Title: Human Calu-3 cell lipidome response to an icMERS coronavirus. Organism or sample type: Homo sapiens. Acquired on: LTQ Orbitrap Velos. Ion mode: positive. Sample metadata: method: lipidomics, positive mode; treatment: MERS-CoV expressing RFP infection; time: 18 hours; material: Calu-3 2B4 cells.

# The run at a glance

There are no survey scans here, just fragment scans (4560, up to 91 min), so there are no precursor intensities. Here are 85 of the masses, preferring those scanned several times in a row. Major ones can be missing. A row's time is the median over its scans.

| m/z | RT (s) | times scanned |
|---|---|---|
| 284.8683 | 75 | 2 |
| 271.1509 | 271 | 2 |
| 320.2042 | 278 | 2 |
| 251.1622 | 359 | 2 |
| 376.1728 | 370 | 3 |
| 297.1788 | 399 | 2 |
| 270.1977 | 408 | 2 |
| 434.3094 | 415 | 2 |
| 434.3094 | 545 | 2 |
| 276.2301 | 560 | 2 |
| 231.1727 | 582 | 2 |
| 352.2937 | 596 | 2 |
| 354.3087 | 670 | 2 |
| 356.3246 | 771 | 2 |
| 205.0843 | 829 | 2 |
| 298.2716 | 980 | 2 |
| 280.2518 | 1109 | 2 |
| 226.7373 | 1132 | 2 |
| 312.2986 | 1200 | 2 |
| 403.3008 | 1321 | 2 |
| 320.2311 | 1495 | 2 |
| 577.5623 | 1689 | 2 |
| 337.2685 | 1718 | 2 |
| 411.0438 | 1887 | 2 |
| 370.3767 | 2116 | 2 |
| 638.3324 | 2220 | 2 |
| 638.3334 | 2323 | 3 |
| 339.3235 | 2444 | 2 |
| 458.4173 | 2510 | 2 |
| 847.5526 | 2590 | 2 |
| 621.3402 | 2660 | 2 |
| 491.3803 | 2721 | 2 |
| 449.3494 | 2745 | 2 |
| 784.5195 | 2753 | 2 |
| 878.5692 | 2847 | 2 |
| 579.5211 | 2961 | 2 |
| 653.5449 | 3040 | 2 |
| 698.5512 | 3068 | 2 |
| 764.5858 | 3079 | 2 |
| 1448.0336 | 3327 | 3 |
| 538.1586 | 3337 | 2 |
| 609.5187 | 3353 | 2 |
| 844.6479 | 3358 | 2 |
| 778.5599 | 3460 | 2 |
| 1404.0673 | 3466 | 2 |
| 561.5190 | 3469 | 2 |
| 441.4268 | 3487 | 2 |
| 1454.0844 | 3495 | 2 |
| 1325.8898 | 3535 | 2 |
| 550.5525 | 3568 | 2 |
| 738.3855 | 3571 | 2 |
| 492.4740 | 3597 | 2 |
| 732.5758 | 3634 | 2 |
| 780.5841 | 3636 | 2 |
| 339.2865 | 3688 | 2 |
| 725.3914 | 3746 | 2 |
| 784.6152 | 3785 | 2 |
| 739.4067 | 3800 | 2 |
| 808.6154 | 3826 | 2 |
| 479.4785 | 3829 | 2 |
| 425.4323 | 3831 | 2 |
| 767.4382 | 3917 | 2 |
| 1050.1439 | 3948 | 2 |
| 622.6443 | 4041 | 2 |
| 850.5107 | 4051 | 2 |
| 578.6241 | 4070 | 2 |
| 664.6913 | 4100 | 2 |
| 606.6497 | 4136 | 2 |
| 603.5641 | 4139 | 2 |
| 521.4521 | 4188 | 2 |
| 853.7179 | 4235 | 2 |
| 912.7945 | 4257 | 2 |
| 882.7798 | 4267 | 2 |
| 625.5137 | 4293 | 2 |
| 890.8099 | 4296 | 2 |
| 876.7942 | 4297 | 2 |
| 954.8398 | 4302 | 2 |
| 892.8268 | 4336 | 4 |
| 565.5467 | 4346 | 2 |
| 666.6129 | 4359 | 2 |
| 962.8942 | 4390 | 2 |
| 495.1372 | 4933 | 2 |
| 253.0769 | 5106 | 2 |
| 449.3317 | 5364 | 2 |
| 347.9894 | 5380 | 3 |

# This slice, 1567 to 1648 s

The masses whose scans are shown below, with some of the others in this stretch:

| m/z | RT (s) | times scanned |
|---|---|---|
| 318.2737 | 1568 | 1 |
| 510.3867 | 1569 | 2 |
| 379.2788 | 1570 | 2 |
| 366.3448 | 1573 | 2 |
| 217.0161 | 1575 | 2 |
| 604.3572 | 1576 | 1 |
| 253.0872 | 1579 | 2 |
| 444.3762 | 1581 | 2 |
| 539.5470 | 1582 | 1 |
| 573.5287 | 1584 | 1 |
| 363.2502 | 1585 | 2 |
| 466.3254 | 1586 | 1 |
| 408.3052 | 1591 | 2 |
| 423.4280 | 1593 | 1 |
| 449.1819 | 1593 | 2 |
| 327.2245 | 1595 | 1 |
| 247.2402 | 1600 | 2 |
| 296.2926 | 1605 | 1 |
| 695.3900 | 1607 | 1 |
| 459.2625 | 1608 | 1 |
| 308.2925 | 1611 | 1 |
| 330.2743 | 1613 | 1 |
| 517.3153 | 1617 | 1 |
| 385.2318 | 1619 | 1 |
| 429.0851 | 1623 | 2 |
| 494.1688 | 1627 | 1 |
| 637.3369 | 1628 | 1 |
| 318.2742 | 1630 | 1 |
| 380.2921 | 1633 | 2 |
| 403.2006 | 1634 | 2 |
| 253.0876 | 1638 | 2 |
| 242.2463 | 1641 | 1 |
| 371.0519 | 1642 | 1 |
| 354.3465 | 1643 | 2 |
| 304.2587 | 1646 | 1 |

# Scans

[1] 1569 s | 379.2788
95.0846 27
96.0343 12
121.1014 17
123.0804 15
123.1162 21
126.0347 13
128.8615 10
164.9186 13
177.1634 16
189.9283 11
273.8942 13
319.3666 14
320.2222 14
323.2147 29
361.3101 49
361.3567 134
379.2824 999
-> The ion is C21H40NaO4+. Another ion of the same compound would help confirm this.

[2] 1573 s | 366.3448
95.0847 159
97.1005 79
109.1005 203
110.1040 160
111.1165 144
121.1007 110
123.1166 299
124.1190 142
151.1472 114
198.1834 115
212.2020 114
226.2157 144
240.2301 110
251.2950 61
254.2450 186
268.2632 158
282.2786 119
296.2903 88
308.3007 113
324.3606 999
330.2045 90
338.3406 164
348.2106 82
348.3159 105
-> Small ions: 151.1472 C11H19+, 123.1166 C9H15+, 121.1007 C9H13+, 111.1165 C8H15+, 109.1005 C8H13+, 97.1005 C7H13+, 95.0847 C7H11+.

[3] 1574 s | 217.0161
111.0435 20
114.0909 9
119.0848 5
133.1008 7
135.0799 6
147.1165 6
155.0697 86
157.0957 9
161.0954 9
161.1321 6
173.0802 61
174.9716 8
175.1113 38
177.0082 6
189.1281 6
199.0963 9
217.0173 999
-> Small ions: 111.0435 C6H7O2+.

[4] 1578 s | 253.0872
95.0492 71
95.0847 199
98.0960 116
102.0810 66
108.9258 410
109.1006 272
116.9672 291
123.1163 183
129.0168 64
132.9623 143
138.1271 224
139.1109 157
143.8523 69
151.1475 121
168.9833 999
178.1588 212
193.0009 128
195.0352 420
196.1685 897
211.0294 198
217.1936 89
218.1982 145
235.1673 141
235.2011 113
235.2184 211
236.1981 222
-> Small ions: 139.1109 C9H15O+, 123.1163 C9H15+, 109.1006 C8H13+, 95.0847 C7H11+, 95.0492 C6H7O+.

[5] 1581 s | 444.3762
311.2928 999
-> Candidate ion formulas, none certain: C24H50N3O4+, score 0.33.

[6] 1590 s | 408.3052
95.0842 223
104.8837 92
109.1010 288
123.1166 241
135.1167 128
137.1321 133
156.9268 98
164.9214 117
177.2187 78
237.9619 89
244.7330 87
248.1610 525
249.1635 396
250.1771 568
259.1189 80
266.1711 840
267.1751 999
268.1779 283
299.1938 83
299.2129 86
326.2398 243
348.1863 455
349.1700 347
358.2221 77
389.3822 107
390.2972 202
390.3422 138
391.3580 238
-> Neutral losses: H2O to 390.2972. Small ions: 137.1321 C10H17+, 135.1167 C10H15+, 123.1166 C9H15+, 109.1010 C8H13+.

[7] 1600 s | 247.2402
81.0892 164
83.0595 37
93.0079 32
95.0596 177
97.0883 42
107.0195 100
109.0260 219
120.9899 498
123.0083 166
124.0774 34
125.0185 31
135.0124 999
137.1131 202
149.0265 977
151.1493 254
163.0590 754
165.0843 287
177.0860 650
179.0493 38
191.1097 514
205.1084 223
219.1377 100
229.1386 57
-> The ion is C18H31+. This scan alone may not settle the call. Some main peaks are unassigned, so the spectrum may be mixed.

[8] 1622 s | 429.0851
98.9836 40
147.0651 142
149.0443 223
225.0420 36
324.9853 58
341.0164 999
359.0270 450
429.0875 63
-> Reads as siloxane background ion. (p = 0.95)

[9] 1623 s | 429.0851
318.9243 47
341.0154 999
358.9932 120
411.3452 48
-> Reads as siloxane background ion. This scan alone may not settle the call. (p = 0.93)

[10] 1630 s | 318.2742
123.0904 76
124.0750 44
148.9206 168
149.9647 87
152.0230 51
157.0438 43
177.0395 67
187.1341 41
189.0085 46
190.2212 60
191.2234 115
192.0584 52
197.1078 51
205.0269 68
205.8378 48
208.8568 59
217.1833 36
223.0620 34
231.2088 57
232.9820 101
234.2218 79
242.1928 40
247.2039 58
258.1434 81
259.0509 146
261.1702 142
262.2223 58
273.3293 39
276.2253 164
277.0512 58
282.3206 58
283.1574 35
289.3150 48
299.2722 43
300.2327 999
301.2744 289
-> Tentative composition C19H37NNaO+. Another ion of the same compound would help confirm this.

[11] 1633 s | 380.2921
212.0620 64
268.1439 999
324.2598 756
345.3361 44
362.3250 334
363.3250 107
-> The ion is C26H38NO+. This scan alone may not settle the call. Some main peaks are unassigned, so the spectrum may be mixed.

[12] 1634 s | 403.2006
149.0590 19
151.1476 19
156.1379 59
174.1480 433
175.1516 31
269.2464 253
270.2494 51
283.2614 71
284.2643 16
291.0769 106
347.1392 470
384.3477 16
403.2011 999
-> Neutral losses: C4H8 to 347.1392. Small ions: 174.1480 C9H20NO2+, 156.1379 C9H18NO+.

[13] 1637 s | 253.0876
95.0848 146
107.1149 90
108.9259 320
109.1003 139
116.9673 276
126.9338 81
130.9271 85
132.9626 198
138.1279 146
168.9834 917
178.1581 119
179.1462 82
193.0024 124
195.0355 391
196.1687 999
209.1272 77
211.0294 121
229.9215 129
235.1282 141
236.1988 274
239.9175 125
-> Small ions: 109.1003 C8H13+, 95.0848 C7H11+.

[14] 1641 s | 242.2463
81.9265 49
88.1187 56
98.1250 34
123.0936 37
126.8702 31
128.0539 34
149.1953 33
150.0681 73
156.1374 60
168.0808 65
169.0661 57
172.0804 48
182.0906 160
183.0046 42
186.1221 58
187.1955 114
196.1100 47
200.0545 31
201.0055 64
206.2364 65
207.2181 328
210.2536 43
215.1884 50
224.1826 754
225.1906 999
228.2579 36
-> Tentative composition C15H32NO+. This scan alone may not settle the call. Some main peaks are unassigned, so the spectrum may be mixed.

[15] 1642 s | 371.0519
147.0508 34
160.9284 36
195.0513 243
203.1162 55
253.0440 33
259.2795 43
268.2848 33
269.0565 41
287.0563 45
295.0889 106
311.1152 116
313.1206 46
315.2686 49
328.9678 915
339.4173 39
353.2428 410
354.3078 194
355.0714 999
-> Reads as metal adduct ion. This scan alone may not settle the call. (p = 0.76)

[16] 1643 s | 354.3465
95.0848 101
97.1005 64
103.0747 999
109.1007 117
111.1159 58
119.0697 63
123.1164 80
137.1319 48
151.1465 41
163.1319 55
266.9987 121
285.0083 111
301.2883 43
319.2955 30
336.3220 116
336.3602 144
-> Small ions: 123.1164 C9H15+, 119.0697 C5H11O3+, 111.1159 C8H15+, 109.1007 C8H13+, 103.0747 C5H11O2+, 97.1005 C7H13+, 95.0848 C7H11+.

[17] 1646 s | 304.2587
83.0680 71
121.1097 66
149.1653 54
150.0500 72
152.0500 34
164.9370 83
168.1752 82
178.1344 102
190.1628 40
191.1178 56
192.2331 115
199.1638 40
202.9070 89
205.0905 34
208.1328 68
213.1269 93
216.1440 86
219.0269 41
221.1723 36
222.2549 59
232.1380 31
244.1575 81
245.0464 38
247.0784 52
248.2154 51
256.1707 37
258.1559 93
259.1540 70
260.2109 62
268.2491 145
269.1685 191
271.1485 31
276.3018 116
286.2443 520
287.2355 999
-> The ion is C18H35NNaO+. Another ion of the same compound would help confirm this.

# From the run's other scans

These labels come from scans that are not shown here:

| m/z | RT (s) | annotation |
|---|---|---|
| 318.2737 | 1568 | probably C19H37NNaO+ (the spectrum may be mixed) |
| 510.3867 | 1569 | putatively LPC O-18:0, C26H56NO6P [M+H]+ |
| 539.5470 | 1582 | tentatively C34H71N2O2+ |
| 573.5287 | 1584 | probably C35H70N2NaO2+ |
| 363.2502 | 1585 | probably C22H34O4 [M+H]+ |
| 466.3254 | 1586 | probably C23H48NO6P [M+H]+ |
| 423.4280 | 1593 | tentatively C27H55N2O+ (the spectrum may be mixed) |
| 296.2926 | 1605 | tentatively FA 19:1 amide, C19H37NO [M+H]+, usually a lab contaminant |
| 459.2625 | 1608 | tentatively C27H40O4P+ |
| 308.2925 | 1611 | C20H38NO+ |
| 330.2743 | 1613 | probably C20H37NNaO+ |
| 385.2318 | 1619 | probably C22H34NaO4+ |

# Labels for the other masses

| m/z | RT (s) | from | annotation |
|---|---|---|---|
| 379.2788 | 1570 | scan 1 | probably C21H40NaO4+ |
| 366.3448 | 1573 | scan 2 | no label |
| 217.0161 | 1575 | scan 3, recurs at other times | no label (perhaps background, or a peak's tail) |
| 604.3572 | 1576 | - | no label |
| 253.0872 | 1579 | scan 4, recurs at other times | no label (perhaps background, or a peak's tail) |
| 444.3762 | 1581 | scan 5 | no label |
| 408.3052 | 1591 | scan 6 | no label |
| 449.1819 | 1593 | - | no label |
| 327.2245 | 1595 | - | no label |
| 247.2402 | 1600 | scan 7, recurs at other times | probably C18H31+ (the spectrum may be mixed) (perhaps background, or a peak's tail) |
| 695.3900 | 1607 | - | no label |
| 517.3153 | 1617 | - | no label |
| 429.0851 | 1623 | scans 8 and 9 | probably a siloxane background ion |
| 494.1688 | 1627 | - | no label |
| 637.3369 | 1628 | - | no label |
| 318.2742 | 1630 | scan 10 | tentatively C19H37NNaO+ |
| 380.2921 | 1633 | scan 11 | probably C26H38NO+ (the spectrum may be mixed) |
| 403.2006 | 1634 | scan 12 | no label |
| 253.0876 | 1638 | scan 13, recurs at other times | no label (perhaps background, or a peak's tail) |
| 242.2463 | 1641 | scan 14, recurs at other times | tentatively C15H32NO+ (the spectrum may be mixed) (perhaps background, or a peak's tail) |
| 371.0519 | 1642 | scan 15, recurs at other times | probably a metal adduct ion (perhaps background, or a peak's tail) |
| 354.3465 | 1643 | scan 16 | no label |
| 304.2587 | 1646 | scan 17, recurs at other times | probably C18H35NNaO+ (perhaps background, or a peak's tail) |